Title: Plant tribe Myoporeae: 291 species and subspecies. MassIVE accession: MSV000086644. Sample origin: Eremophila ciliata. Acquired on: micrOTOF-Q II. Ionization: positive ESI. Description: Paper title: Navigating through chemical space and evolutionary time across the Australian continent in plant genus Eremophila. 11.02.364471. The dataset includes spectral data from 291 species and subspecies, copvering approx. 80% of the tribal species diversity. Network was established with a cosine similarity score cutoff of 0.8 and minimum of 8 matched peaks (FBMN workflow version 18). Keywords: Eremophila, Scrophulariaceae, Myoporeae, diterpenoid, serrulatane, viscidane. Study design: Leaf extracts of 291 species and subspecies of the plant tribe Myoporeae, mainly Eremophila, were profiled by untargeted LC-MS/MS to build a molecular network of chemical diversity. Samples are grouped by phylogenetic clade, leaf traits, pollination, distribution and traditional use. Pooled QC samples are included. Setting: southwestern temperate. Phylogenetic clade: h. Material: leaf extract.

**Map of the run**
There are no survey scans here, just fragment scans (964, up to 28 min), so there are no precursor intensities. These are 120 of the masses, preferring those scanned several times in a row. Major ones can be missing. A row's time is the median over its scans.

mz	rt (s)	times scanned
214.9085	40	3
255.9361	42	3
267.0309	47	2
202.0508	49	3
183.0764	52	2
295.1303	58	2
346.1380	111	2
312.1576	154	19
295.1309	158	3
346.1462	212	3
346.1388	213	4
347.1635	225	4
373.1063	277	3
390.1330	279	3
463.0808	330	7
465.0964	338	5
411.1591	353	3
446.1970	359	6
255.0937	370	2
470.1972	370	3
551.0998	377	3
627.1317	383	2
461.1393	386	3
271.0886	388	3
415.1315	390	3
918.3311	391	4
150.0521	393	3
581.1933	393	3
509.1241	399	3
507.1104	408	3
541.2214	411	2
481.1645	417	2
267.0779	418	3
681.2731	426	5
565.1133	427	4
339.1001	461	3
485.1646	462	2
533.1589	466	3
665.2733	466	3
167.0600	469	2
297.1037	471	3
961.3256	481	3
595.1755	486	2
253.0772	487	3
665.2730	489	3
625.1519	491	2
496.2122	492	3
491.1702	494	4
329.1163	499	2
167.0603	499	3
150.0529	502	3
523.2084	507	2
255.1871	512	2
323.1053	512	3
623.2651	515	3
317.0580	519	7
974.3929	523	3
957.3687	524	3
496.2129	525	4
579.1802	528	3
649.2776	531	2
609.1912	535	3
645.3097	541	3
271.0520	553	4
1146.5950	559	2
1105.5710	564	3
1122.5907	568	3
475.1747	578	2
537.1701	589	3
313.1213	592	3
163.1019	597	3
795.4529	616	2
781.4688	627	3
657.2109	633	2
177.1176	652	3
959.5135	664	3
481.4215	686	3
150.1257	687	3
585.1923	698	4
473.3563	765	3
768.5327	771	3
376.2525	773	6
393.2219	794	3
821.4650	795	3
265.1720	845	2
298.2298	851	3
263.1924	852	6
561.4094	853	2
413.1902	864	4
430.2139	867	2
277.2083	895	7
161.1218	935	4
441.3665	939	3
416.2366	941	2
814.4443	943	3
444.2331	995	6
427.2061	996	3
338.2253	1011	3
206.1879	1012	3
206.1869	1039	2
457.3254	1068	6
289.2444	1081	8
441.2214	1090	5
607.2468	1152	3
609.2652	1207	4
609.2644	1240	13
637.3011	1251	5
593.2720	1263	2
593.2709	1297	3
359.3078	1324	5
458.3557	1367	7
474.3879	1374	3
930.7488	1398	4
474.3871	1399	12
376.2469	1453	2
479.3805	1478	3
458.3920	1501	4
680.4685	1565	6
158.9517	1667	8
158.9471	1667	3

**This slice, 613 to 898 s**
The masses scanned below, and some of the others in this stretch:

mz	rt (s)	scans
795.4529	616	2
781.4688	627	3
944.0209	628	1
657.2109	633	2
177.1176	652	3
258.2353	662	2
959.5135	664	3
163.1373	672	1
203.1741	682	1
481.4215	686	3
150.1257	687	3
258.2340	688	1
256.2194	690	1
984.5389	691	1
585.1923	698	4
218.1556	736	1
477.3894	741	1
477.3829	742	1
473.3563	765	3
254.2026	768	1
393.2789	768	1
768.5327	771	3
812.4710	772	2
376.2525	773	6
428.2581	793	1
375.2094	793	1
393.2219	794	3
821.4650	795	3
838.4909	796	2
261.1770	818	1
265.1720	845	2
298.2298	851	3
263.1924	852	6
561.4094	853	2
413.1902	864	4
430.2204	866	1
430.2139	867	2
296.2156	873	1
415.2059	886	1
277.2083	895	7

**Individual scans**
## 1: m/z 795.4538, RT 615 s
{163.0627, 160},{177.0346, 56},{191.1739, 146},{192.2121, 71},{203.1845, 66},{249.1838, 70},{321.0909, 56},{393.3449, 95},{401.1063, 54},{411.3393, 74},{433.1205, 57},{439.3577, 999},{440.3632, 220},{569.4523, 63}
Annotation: Ion C42H67O14+, likely [M+H]+ of C42H66O14; structure open.
Peak assignments: m/z 249.1838 C16H25O2+ | m/z 321.0909 C23H13O2+ | m/z 439.3577 C30H47O2+ | m/z 569.4523 C37H61O4+
Chance of each structure for C42H66O14 [M+H]+: Wedelin, CC1(C)CCC2(C(=O)OC3OC(CO)C(O)C(O)C3O)CCC3(C)C(=CCC4C5(C)CCC(OC6OC(C(=O)O)C(O)C(O)C6O)C(C)(C)C5CCC43C)C2C1 0.22 | Zingibroside R1, CC1(C)CCC2(C(=O)O)CCC3(C)C(=CCC4C5(C)CCC(OC6OC(C(=O)O)C(O)C(O)C6OC6OC(CO)C(O)C(O)C6O)C(C)(C)C5CCC43C)C2C1 0.11 | CC1(C)CCC2(C(=O)O)CCC3(C)C(=CCC4C5(C)CCC(OC6OC(C(=O)O)C(O)C(OC7OC(CO)C(O)C(O)C7O)C6O)C(C)(C)C5CCC43C)C2C1 0.07 | other 0.60

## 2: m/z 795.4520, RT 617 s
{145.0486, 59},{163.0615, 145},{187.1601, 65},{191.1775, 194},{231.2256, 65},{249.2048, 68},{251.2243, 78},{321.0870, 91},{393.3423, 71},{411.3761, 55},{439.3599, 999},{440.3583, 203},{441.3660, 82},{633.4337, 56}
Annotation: Ion C42H67O14+, likely [M+H]+ of C42H66O14; structure open.
Peak assignments: m/z 145.0486 C6H9O4+ | m/z 163.0615 C6H11O5+ | m/z 191.1775 C14H23+ | m/z 249.2048 C13H29O4+ | m/z 321.0870 C23H13O2+ | m/z 439.3599 C30H47O2+ | m/z 633.4337 C37H61O8+
Chance of each structure for C42H66O14 [M+H]+: Wedelin, CC1(C)CCC2(C(=O)OC3OC(CO)C(O)C(O)C3O)CCC3(C)C(=CCC4C5(C)CCC(OC6OC(C(=O)O)C(O)C(O)C6O)C(C)(C)C5CCC43C)C2C1 0.22 | Zingibroside R1, CC1(C)CCC2(C(=O)O)CCC3(C)C(=CCC4C5(C)CCC(OC6OC(C(=O)O)C(O)C(O)C6OC6OC(CO)C(O)C(O)C6O)C(C)(C)C5CCC43C)C2C1 0.11 | CC1(C)CCC2(C(=O)O)CCC3(C)C(=CCC4C5(C)CCC(OC6OC(C(=O)O)C(O)C(OC7OC(CO)C(O)C(O)C7O)C6O)C(C)(C)C5CCC43C)C2C1 0.07 | other 0.60

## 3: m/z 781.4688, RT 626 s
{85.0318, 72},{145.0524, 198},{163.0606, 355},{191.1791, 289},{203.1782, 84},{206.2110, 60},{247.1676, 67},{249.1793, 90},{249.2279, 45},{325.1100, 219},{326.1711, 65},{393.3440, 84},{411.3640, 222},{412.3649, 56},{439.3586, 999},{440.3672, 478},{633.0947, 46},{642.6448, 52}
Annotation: Ion C42H69O13+, likely [M+H]+ of C42H68O13; structure open. Class: Prenol lipids.
Peak assignments: m/z 163.0606 C6H11O5+ | m/z 191.1791 C14H23+ | m/z 203.1782 C15H23+ | m/z 247.1676 C16H23O2+ | m/z 411.3640 C29H47O+ | m/z 439.3586 C30H47O2+
Chance of each structure for C42H68O13 [M+H]+: CC1(C)CCC2(C(=O)OC3OC(CO)C(O)C(O)C3O)CCC3(C)C(=CCC4C5(C)CCC(OC6OC(CO)C(O)C(O)C6O)C(C)(C)C5CCC43C)C2C1 0.11 | Acutoside a, CC1(C)CCC2(C(=O)O)CCC3(C)C(=CCC4C5(C)CCC(OC6OC(CO)C(O)C(O)C6OC6OC(CO)C(O)C(O)C6O)C(C)(C)C5CCC43C)C2C1 0.10 | CC1(C)CCC2(C(=O)OC3OC(COC4OC(CO)C(O)C(O)C4O)C(O)C(O)C3O)CCC3(C)C(=CCC4C5(C)CCC(O)C(C)(C)C5CCC43C)C2C1 0.08 | CC1(C)CCC2(C(=O)O)CCC3(C)C(=CCC4C5(C)CCC(OC6OC(CO)C(OC7OC(CO)C(O)C(O)C7O)C(O)C6O)C(C)(C)C5CCC43C)C2C1 0.05 | CC1(C)CCC2(C(=O)O)CCC3(C)C(=CCC4C5(C)CCC(OC6OC(CO)C(O)C(OC7OC(CO)C(O)C(O)C7O)C6O)C(C)(C)C5CCC43C)C2C1 0.04 | other 0.62

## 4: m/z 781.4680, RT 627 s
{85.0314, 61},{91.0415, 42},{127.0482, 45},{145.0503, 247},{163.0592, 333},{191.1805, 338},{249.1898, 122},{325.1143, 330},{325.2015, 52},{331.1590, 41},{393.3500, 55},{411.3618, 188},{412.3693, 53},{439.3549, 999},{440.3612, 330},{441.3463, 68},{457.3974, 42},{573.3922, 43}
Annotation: Ion C42H69O13+, likely [M+H]+ of C42H68O13; structure open. Class: Prenol lipids.
Peak assignments: m/z 145.0503 C6H9O4+ | m/z 163.0592 C6H11O5+ | m/z 191.1805 C14H23+ | m/z 325.1143 C12H21O10+ | m/z 325.2015 C18H29O5+ | m/z 331.1590 C12H27O10+ | m/z 393.3500 C29H45+ | m/z 411.3618 C29H47O+ | m/z 439.3549 C30H47O2+
Chance of each structure for C42H68O13 [M+H]+: CC1(C)CCC2(C(=O)OC3OC(CO)C(O)C(O)C3O)CCC3(C)C(=CCC4C5(C)CCC(OC6OC(CO)C(O)C(O)C6O)C(C)(C)C5CCC43C)C2C1 0.11 | Acutoside a, CC1(C)CCC2(C(=O)O)CCC3(C)C(=CCC4C5(C)CCC(OC6OC(CO)C(O)C(O)C6OC6OC(CO)C(O)C(O)C6O)C(C)(C)C5CCC43C)C2C1 0.10 | CC1(C)CCC2(C(=O)OC3OC(COC4OC(CO)C(O)C(O)C4O)C(O)C(O)C3O)CCC3(C)C(=CCC4C5(C)CCC(O)C(C)(C)C5CCC43C)C2C1 0.08 | CC1(C)CCC2(C(=O)O)CCC3(C)C(=CCC4C5(C)CCC(OC6OC(CO)C(OC7OC(CO)C(O)C(O)C7O)C(O)C6O)C(C)(C)C5CCC43C)C2C1 0.05 | CC1(C)CCC2(C(=O)O)CCC3(C)C(=CCC4C5(C)CCC(OC6OC(CO)C(O)C(OC7OC(CO)C(O)C(O)C7O)C6O)C(C)(C)C5CCC43C)C2C1 0.04 | other 0.62

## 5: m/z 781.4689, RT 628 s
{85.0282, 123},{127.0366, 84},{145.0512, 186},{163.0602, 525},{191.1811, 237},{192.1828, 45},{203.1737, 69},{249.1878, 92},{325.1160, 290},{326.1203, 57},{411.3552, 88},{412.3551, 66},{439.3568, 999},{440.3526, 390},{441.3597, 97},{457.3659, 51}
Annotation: Tentatively Acutoside a, CC1(C)CCC2(C(=O)O)CCC3(C)C(=CCC4C5(C)CCC(OC6OC(CO)C(O)C(O)C6OC6OC(CO)C(O)C(O)C6O)C(C)(C)C5CCC43C)C2C1 or a related isomer (C42H68O13, [M+H]+). Class: Prenol lipids.
Peak assignments: m/z 85.0282 C4H5O2+ | m/z 145.0512 C6H9O4+ | m/z 163.0602 C6H11O5+ | m/z 191.1811 C14H23+ | m/z 325.1160 C12H21O10+ | m/z 439.3568 C30H47O2+ | m/z 457.3659 C30H49O3+

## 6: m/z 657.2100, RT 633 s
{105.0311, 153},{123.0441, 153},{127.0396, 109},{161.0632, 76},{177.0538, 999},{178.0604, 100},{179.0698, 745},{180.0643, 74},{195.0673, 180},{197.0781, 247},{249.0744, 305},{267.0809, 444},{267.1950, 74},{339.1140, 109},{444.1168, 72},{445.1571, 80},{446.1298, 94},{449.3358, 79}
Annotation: Ion C29H37O17+, likely [M+H]+ of C29H36O17; structure open. Class: Prenol lipids.
Peak assignments: m/z 123.0441 C7H7O2+ | m/z 127.0396 C6H7O3+ | m/z 177.0538 C10H9O3+ | m/z 179.0698 C10H11O3+ | m/z 249.0744 C13H13O5+ | m/z 267.0809 C20H11O+ | m/z 267.1950 C16H27O3+ | m/z 339.1140 C27H15+ | m/z 445.1571 C16H29O14+

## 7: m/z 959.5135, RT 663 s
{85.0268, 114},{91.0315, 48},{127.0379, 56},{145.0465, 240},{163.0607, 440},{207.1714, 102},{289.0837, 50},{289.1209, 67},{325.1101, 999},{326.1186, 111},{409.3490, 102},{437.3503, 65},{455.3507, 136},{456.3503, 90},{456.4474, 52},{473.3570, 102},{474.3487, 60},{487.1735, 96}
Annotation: Best ion formula, uncertain: C48H79O19+. This scan alone may not settle the call.
Peak assignments: m/z 85.0268 C4H5O2+ | m/z 127.0379 C6H7O3+ | m/z 163.0607 C6H11O5+ | m/z 289.0837 C19H13O3+ | m/z 289.1209 C20H17O2+ | m/z 409.3490 C29H45O+ | m/z 437.3503 C23H49O7+ | m/z 455.3507 C30H47O3+ | m/z 473.3570 C30H49O4+
Chance of each structure for C48H78O19 [M+H]+: CC1(C)CCC2(C(=O)O)CCC3(C)C(=CCC4C5(C)CCC(OC6OC(CO)C(O)C(OC7OC(CO)C(O)C(O)C7O)C6OC6OC(CO)C(O)C(O)C6O)C(C)(CO)C5CCC43C)C2C1 0.18 | CC1(C)CCC2(C(=O)O)CCC3(C)C(=CCC4C5(C)CCC(OC6OC(CO)C(O)C(OC7OC(CO)C(O)C(O)C7O)C6OC6OC(CO)C(O)C(O)C6O)C(C)(C)C5CCC43C)C2C1O 0.03 | other 0.79

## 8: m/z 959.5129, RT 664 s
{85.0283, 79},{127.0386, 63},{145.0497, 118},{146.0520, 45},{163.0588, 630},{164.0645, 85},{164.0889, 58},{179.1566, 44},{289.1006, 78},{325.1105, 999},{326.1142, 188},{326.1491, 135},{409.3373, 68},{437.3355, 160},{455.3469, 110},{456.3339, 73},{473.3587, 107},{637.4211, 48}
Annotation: Best ion formula, uncertain: C48H79O19+. This scan alone may not settle the call.
Peak assignments: m/z 85.0283 C4H5O2+ | m/z 127.0386 C6H7O3+ | m/z 145.0497 C6H9O4+ | m/z 163.0588 C6H11O5+ | m/z 289.1006 C23H13+ | m/z 455.3469 C30H47O3+ | m/z 473.3587 C30H49O4+ | m/z 637.4211 C32H61O12+
Chance of each structure for C48H78O19 [M+H]+: CC1(C)CCC2(C(=O)O)CCC3(C)C(=CCC4C5(C)CCC(OC6OC(CO)C(O)C(OC7OC(CO)C(O)C(O)C7O)C6OC6OC(CO)C(O)C(O)C6O)C(C)(CO)C5CCC43C)C2C1 0.18 | CC1(C)CCC2(C(=O)O)CCC3(C)C(=CCC4C5(C)CCC(OC6OC(CO)C(O)C(OC7OC(CO)C(O)C(O)C7O)C6OC6OC(CO)C(O)C(O)C6O)C(C)(C)C5CCC43C)C2C1O 0.03 | other 0.79

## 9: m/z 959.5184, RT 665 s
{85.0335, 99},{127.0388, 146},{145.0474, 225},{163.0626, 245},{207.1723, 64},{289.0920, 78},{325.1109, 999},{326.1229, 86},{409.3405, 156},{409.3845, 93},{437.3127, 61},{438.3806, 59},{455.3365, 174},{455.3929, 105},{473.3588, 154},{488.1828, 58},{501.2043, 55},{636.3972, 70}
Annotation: Best ion formula, uncertain: C48H79O19+.
Peak assignments: m/z 127.0388 C6H7O3+ | m/z 207.1723 C14H23O+ | m/z 289.0920 C12H17O8+ | m/z 325.1109 C12H21O10+ | m/z 409.3845 C30H49+ | m/z 437.3127 C22H45O8+ | m/z 455.3365 C26H47O6+ | m/z 455.3929 C31H51O2+ | m/z 473.3588 C30H49O4+ | m/z 501.2043 C34H29O4+
Chance of each structure for C48H78O19 [M+H]+: CC1(C)CCC2(C(=O)O)CCC3(C)C(=CCC4C5(C)CCC(OC6OC(CO)C(O)C(OC7OC(CO)C(O)C(O)C7O)C6OC6OC(CO)C(O)C(O)C6O)C(C)(CO)C5CCC43C)C2C1 0.25 | CC1(C)CCC2(C(=O)O)CCC3(C)C(=CCC4C5(C)CCC(OC6OC(CO)C(O)C(OC7OC(CO)C(O)C(O)C7O)C6OC6OC(CO)C(O)C(O)C6O)C(C)(C)C5CCC43C)C2C1O 0.04 | other 0.71

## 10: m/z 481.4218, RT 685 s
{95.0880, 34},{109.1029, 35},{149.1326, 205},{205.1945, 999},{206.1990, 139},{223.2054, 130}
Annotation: Ion formula C30H57O4+; adduct and structure open.
Peak assignments: m/z 149.1326 C11H17+ | m/z 205.1945 C15H25+ | m/z 223.2054 C15H27O+
Chance of each structure for C15H28O2 [2M+H]+: CC(C)(O)C1CCC2(C)CCCC(C)(O)C2C1 0.08 | 4-[2-(4-hydroxycyclohexyl)propan-2-yl]cyclohexan-1-ol, CC(C)(C1CCC(O)CC1)C1CCC(O)CC1 0.06 | other 0.86

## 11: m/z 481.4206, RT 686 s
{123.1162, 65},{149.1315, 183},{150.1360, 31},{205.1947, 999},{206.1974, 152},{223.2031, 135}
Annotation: Ion formula C30H57O4+; adduct and structure open.
Peak assignments: m/z 123.1162 C9H15+ | m/z 149.1315 C11H17+ | m/z 205.1947 C15H25+ | m/z 223.2031 C15H27O+
Chance of each structure for C15H28O2 [2M+H]+: CC(C)(O)C1CCC2(C)CCCC(C)(O)C2C1 0.08 | 4-[2-(4-hydroxycyclohexyl)propan-2-yl]cyclohexan-1-ol, CC(C)(C1CCC(O)CC1)C1CCC(O)CC1 0.06 | other 0.86

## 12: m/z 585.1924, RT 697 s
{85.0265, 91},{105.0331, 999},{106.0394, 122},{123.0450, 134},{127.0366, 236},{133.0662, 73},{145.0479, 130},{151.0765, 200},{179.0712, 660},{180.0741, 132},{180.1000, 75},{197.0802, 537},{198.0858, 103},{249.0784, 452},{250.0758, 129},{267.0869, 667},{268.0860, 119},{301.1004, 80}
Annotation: Tentatively Benzoylalbiflorin, CC12CC(O)C3CC1(OC1OC(COC(=O)c4ccccc4)C(O)C(O)C1O)C3(COC(=O)c1ccccc1)C(=O)O2 or a related isomer (C30H32O12, [M+H]+). Class: Prenol lipids.
Peak assignments: m/z 85.0265 C4H5O2+ | m/z 105.0331 C7H5O+ | m/z 123.0450 C7H7O2+ | m/z 133.0662 C9H9O+ | m/z 145.0479 C6H9O4+ | m/z 151.0765 C9H11O2+ | m/z 179.0712 C10H11O3+ | m/z 197.0802 C10H13O4+ | m/z 249.0784 C13H13O5+ | m/z 267.0869 C13H15O6+ | m/z 301.1004 C24H13+
Chance of each structure for C30H32O12 [M+H]+: Benzoylalbiflorin, CC12CC(O)C3CC1(OC1OC(COC(=O)c4ccccc4)C(O)C(O)C1O)C3(COC(=O)c1ccccc1)C(=O)O2 0.10 | benzoylpaeoniflorin, CC12CC3(O)OC(O1)C1(COC(=O)c4ccccc4)C3CC21OC1OC(COC(=O)c2ccccc2)C(O)C(O)C1O 0.08 | 2'-O-Benzoylpaeoniflorin, CC12CC3(O)OC(O1)C1(COC(=O)c4ccccc4)C3CC21OC1OC(CO)C(O)C(O)C1OC(=O)c1ccccc1 0.04 | CC1C2(O)CC3(C)OC(=O)C1(COC(=O)c1ccccc1)C32OC1OC(COC(=O)c2ccccc2)C(O)C(O)C1O 0.03 | other 0.75

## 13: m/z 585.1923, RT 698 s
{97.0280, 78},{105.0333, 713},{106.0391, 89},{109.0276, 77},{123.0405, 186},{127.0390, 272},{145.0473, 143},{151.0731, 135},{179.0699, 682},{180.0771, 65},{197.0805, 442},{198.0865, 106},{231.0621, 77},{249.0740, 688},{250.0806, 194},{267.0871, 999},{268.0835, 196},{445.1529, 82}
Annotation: Tentatively Benzoylalbiflorin, CC12CC(O)C3CC1(OC1OC(COC(=O)c4ccccc4)C(O)C(O)C1O)C3(COC(=O)c1ccccc1)C(=O)O2 or a related isomer (C30H32O12, [M+H]+). Class: Prenol lipids.
Peak assignments: m/z 97.0280 C5H5O2+ | m/z 105.0333 C7H5O+ | m/z 109.0276 C6H5O2+ | m/z 127.0390 C6H7O3+ | m/z 179.0699 C10H11O3+ | m/z 197.0805 C10H13O4+ | m/z 249.0740 C13H13O5+ | m/z 267.0871 C13H15O6+ | m/z 445.1529 C23H25O9+
Chance of each structure for C30H32O12 [M+H]+: Benzoylalbiflorin, CC12CC(O)C3CC1(OC1OC(COC(=O)c4ccccc4)C(O)C(O)C1O)C3(COC(=O)c1ccccc1)C(=O)O2 0.10 | benzoylpaeoniflorin, CC12CC3(O)OC(O1)C1(COC(=O)c4ccccc4)C3CC21OC1OC(COC(=O)c2ccccc2)C(O)C(O)C1O 0.08 | 2'-O-Benzoylpaeoniflorin, CC12CC3(O)OC(O1)C1(COC(=O)c4ccccc4)C3CC21OC1OC(CO)C(O)C(O)C1OC(=O)c1ccccc1 0.04 | CC1C2(O)CC3(C)OC(=O)C1(COC(=O)c1ccccc1)C32OC1OC(COC(=O)c2ccccc2)C(O)C(O)C1O 0.03 | other 0.75

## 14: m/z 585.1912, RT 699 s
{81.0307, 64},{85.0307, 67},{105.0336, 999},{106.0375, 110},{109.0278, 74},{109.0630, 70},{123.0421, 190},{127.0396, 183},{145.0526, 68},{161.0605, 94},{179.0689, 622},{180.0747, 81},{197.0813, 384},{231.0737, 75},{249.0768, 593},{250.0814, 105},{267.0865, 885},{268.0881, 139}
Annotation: Tentatively Benzoylalbiflorin, CC12CC(O)C3CC1(OC1OC(COC(=O)c4ccccc4)C(O)C(O)C1O)C3(COC(=O)c1ccccc1)C(=O)O2 or a related isomer (C30H32O12, [M+H]+). Class: Prenol lipids.
Peak assignments: m/z 105.0336 C7H5O+ | m/z 109.0278 C6H5O2+ | m/z 109.0630 C7H9O+ | m/z 123.0421 C7H7O2+ | m/z 127.0396 C6H7O3+ | m/z 161.0605 C10H9O2+ | m/z 179.0689 C10H11O3+ | m/z 197.0813 C10H13O4+ | m/z 249.0768 C13H13O5+ | m/z 267.0865 C13H15O6+
Chance of each structure for C30H32O12 [M+H]+: Benzoylalbiflorin, CC12CC(O)C3CC1(OC1OC(COC(=O)c4ccccc4)C(O)C(O)C1O)C3(COC(=O)c1ccccc1)C(=O)O2 0.10 | benzoylpaeoniflorin, CC12CC3(O)OC(O1)C1(COC(=O)c4ccccc4)C3CC21OC1OC(COC(=O)c2ccccc2)C(O)C(O)C1O 0.08 | 2'-O-Benzoylpaeoniflorin, CC12CC3(O)OC(O1)C1(COC(=O)c4ccccc4)C3CC21OC1OC(CO)C(O)C(O)C1OC(=O)c1ccccc1 0.04 | CC1C2(O)CC3(C)OC(=O)C1(COC(=O)c1ccccc1)C32OC1OC(COC(=O)c2ccccc2)C(O)C(O)C1O 0.03 | other 0.75

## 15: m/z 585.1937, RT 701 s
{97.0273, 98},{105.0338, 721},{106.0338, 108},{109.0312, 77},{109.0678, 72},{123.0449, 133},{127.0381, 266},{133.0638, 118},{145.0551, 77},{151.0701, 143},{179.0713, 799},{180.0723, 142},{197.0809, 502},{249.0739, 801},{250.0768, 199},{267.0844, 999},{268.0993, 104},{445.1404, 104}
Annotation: Tentatively Benzoylalbiflorin, CC12CC(O)C3CC1(OC1OC(COC(=O)c4ccccc4)C(O)C(O)C1O)C3(COC(=O)c1ccccc1)C(=O)O2 or a related isomer (C30H32O12, [M+H]+). Class: Prenol lipids.
Peak assignments: m/z 97.0273 C5H5O2+ | m/z 105.0338 C7H5O+ | m/z 123.0449 C7H7O2+ | m/z 127.0381 C6H7O3+ | m/z 133.0638 C9H9O+ | m/z 179.0713 C10H11O3+ | m/z 197.0809 C10H13O4+ | m/z 249.0739 C13H13O5+ | m/z 267.0844 C13H15O6+
Chance of each structure for C30H32O12 [M+H]+: Benzoylalbiflorin, CC12CC(O)C3CC1(OC1OC(COC(=O)c4ccccc4)C(O)C(O)C1O)C3(COC(=O)c1ccccc1)C(=O)O2 0.10 | benzoylpaeoniflorin, CC12CC3(O)OC(O1)C1(COC(=O)c4ccccc4)C3CC21OC1OC(COC(=O)c2ccccc2)C(O)C(O)C1O 0.08 | 2'-O-Benzoylpaeoniflorin, CC12CC3(O)OC(O1)C1(COC(=O)c4ccccc4)C3CC21OC1OC(CO)C(O)C(O)C1OC(=O)c1ccccc1 0.04 | CC1C2(O)CC3(C)OC(=O)C1(COC(=O)c1ccccc1)C32OC1OC(COC(=O)c2ccccc2)C(O)C(O)C1O 0.03 | other 0.75

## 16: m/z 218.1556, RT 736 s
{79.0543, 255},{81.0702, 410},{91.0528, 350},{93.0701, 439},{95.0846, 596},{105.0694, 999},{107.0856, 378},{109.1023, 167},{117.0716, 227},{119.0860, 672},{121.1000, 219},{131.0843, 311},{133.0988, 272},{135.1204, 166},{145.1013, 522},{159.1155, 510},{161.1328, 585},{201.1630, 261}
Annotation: Best ion formula, uncertain: C14H20NO+.
Peak assignments: m/z 79.0543 C6H7+ | m/z 81.0702 C6H9+ | m/z 91.0528 C7H7+ | m/z 93.0701 C7H9+ | m/z 95.0846 C7H11+ | m/z 105.0694 C8H9+ | m/z 107.0856 C8H11+ | m/z 109.1023 C8H13+ | m/z 117.0716 C9H9+ | m/z 119.0860 C9H11+ (C5H9NO lost) | m/z 121.1000 C9H13+ (C5H7NO lost) | m/z 131.0843 C10H11+ (C4H9NO lost) | m/z 145.1013 C11H13+ (C3H7NO lost) | m/z 159.1155 C12H15+ (C2H5NO lost) | m/z 161.1328 C12H17+ (C2H3NO lost)

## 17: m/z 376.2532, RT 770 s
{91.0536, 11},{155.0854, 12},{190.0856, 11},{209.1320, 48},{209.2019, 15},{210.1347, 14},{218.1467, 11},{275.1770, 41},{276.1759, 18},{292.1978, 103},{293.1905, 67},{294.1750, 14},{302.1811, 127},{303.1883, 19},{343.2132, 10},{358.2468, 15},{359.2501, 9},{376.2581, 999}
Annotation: Best ion formula, uncertain: C21H34N3O3+.

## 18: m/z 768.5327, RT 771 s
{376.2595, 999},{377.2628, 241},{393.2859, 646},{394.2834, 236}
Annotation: Best ion formula, uncertain: C42H70N7O6+. Another ion of the same compound would help confirm this.

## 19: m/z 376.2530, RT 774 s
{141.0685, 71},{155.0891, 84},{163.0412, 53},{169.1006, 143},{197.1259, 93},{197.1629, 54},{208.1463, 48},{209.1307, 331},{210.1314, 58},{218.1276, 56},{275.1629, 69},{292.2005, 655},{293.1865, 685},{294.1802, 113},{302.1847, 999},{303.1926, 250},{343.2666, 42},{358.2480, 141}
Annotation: Best ion formula, uncertain: C21H34N3O3+.
Peak assignments: m/z 141.0685 C11H9+ | m/z 169.1006 C13H13+ | m/z 197.1259 C10H17N2O2+ | m/z 197.1629 C11H21N2O+ | m/z 209.1307 C11H17N2O2+ | m/z 218.1276 C12H16N3O+ | m/z 275.1629 C17H23O3+ | m/z 292.2005 C16H26N3O2+ (C5H8O lost) | m/z 294.1802 C15H24N3O3+ (C6H10 lost) | m/z 302.1847 C17H24N3O2+ (C4H10O lost) | m/z 303.1926 C19H27O3+ (C2H7N3 lost) | m/z 358.2480 C21H32N3O2+ (H2O lost)
Chance of each structure for C21H33N3O3 [M+H]+: CC(C)(C)C(=O)Nc1cc(NC(=O)C(C)(C)C)cc(NC(=O)C(C)(C)C)c1 0.43 | CC(C)CC(=O)Nc1cc(NC(=O)C(C)(C)C)cc(NC(=O)C(C)(C)C)c1 0.04 | other 0.53

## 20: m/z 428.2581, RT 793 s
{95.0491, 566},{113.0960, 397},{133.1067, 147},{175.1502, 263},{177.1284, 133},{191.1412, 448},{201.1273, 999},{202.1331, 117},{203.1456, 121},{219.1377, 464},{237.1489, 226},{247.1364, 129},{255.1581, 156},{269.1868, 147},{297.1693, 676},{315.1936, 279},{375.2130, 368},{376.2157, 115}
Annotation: [M+NH4]+ of C22H34O7; probably Forskolin, C=CC1(C)CC(=O)C2(O)C(C)(O1)C(OC(C)=O)C(O)C1C(C)(C)CCC(O)C12C or a near isomer. Class: Prenol lipids. This scan alone may not settle the call.
Peak assignments: m/z 95.0491 C6H7O+ | m/z 113.0960 C7H13O+ | m/z 177.1284 C12H17O+ | m/z 191.1412 C13H19O+ | m/z 201.1273 C14H17O+ | m/z 219.1377 C14H19O2+ | m/z 237.1489 C14H21O3+ | m/z 255.1581 C14H23O4+ | m/z 269.1868 C19H25O+ | m/z 297.1693 C16H25O5+ | m/z 315.1936 C20H27O3+ | m/z 375.2130 C22H31O5+ (2 H2O + NH3 lost)
Chance of each structure for C22H34O7 [M+NH4]+: Forskolin, C=CC1(C)CC(=O)C2(O)C(C)(O1)C(OC(C)=O)C(O)C1C(C)(C)CCC(O)C12C 0.14 | Isoforskolin, C=CC1(C)CC(=O)C2(O)C(C)(O1)C(O)C(OC(C)=O)C1C(C)(C)CCC(O)C12C 0.11 | C=CC1(C)CC(=O)C2(O)C3(C)C(O)CCC(C)(C)C3C(O)C(O)(C(C)=O)C2(C)O1 0.06 | C=CC1(C)CC(=O)C2(O)C(C)(CC(O)C3C(C)(C)CCC(O)(OC(C)=O)C32C)O1 0.03 | other 0.66

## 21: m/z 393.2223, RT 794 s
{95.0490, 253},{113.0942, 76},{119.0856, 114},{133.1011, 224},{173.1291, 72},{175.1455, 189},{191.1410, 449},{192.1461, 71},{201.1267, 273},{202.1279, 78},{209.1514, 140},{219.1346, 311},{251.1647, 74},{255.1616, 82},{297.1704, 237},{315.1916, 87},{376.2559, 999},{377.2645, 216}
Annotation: Best ion formula, uncertain: C22H33O6+. Another ion of the same compound would help confirm this. Much of the strong signal is not assigned to this ion.

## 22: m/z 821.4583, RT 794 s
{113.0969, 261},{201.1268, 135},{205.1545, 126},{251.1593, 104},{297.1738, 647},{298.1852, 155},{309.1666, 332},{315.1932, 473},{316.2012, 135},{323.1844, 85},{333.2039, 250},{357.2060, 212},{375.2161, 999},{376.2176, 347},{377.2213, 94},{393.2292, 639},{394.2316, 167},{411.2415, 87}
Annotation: Best ion formula, uncertain: C44H69O14+.
Peak assignments: m/z 113.0969 C7H13O+ | m/z 201.1268 C14H17O+ | m/z 315.1932 C20H27O3+ | m/z 323.1844 C18H27O5+ | m/z 333.2039 C20H29O4+ | m/z 357.2060 C22H29O4+ | m/z 375.2161 C22H31O5+ | m/z 393.2292 C22H33O6+ | m/z 411.2415 C22H35O7+

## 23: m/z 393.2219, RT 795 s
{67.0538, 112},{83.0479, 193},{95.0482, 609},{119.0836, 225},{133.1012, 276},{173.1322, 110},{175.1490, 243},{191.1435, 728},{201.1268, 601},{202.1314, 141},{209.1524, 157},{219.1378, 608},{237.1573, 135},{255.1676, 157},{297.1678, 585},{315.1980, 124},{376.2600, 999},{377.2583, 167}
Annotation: Best ion formula, uncertain: C22H33O6+. Another ion of the same compound would help confirm this.
Peak assignments: m/z 67.0538 C5H7+ | m/z 83.0479 C5H7O+ | m/z 95.0482 C6H7O+ | m/z 119.0836 C9H11+ | m/z 133.1012 C10H13+ | m/z 173.1322 C13H17+ | m/z 175.1490 C13H19+ | m/z 191.1435 C13H19O+ | m/z 201.1268 C14H17O+ | m/z 209.1524 C13H21O2+ | m/z 219.1378 C14H19O2+ | m/z 297.1678 C16H25O5+ (C6H8O lost) | m/z 315.1980 C20H27O3+ (C2H6O3 lost)

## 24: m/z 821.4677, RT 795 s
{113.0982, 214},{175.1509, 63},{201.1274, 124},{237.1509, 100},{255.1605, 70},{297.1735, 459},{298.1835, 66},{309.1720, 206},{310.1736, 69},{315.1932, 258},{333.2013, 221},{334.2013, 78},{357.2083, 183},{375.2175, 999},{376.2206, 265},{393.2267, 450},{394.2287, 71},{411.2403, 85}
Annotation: Best ion formula, uncertain: C44H69O14+.
Peak assignments: m/z 201.1274 C14H17O+ | m/z 237.1509 C14H21O3+ | m/z 255.1605 C14H23O4+ | m/z 309.1720 C17H25O5+ | m/z 315.1932 C20H27O3+ | m/z 375.2175 C22H31O5+ | m/z 393.2267 C22H33O6+ | m/z 411.2403 C22H35O7+

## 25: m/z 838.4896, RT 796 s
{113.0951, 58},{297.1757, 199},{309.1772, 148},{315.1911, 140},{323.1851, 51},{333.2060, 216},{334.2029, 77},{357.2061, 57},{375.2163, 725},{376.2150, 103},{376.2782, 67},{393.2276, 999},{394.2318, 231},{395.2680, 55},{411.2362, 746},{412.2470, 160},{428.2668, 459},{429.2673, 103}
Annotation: Best ion formula, uncertain: C44H72NO14+. Another ion of the same compound would help confirm this.
Peak assignments: m/z 113.0951 C7H13O+ | m/z 323.1851 C18H27O5+ | m/z 333.2060 C20H29O4+ | m/z 334.2029 C19H28NO4+ | m/z 357.2061 C22H29O4+ | m/z 375.2163 C22H31O5+ | m/z 376.2150 C21H30NO5+ | m/z 393.2276 C22H33O6+ | m/z 412.2470 C25H34NO4+ | m/z 428.2668 C22H38NO7+

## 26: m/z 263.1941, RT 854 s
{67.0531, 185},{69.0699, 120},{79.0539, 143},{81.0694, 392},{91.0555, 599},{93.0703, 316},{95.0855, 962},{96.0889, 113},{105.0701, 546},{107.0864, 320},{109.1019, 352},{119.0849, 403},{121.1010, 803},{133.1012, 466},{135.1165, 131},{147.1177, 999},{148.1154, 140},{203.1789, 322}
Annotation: Best ion formula, uncertain: C12H27N2O4+. This spectrum alone may not be enough to confirm it.
Peak assignments: m/z 67.0531 C5H7+ | m/z 69.0699 C5H9+ | m/z 79.0539 C6H7+ | m/z 81.0694 C6H9+ | m/z 91.0555 C7H7+ | m/z 93.0703 C7H9+ | m/z 95.0855 C7H11+ | m/z 105.0701 C8H9+ | m/z 107.0864 C8H11+ | m/z 109.1019 C8H13+ | m/z 119.0849 C9H11+ | m/z 121.1010 C9H13+ | m/z 133.1012 C10H13+ | m/z 135.1165 C10H15+ | m/z 147.1177 C11H15+
Chance of each structure for C6H13NO2 [2M+H]+: Leucine, CC(C)CC(N)C(=O)O 0.25 | Isoleucine, CCC(C)C(N)C(=O)O 0.06 | other 0.69

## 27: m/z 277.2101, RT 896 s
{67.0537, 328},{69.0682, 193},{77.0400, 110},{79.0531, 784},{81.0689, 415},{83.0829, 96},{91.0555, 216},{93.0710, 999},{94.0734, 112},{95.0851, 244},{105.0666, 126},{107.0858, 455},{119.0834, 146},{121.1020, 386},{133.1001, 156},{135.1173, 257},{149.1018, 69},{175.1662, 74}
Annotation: Best ion formula, uncertain: C16H30NaO2+. This scan alone may not settle the call.
Peak assignments: m/z 67.0537 C5H7+ | m/z 69.0682 C5H9+ | m/z 77.0400 C6H5+ | m/z 91.0555 C7H7+ | m/z 93.0710 C7H9+ | m/z 95.0851 C7H11+ | m/z 107.0858 C8H11+ | m/z 121.1020 C9H13+ | m/z 135.1173 C10H15+

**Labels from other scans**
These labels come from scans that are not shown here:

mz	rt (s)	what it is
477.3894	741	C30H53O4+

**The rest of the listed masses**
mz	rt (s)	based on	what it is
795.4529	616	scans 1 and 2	probably C42H66O14 [M+H]+
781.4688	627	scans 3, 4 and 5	tentatively Acutoside a or an isomer, C42H68O13 [M+H]+
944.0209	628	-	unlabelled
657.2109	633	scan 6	probably C29H36O17 [M+H]+
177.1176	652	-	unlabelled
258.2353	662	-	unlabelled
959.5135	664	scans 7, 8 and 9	tentatively C48H79O19+
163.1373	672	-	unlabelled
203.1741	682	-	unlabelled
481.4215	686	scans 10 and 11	C30H57O4+
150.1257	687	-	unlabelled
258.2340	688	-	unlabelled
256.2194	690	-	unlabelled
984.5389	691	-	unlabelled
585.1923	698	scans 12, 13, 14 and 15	tentatively Benzoylalbiflorin or an isomer, C30H32O12 [M+H]+
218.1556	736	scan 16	tentatively C14H20NO+
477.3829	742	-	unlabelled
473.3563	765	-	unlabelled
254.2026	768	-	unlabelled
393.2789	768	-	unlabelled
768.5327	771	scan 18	tentatively C42H70N7O6+
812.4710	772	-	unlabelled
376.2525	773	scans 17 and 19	tentatively C21H34N3O3+
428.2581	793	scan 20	likely Forskolin or an isomer, C22H34O7 [M+NH4]+
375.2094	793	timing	probably [M+H-2H2O]+ of the molecule that gives 428.2581 (likely Forskolin or an isomer)
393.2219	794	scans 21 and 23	tentatively C22H33O6+ (the spectrum may be mixed)
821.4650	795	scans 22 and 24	tentatively C44H69O14+
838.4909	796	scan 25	tentatively C44H72NO14+
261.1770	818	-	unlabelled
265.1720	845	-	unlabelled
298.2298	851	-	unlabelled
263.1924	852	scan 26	tentatively C12H27N2O4+
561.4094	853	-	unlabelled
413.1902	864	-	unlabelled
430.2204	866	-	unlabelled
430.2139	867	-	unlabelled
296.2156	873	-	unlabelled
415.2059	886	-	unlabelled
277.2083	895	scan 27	tentatively C16H30NaO2+

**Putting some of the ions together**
- At 793 s, 2 masses probably come from one molecule, likely Forskolin or an isomer (C22H34O7): 428.2581 [M+NH4]+ and 375.2094 [M+H-2H2O]+.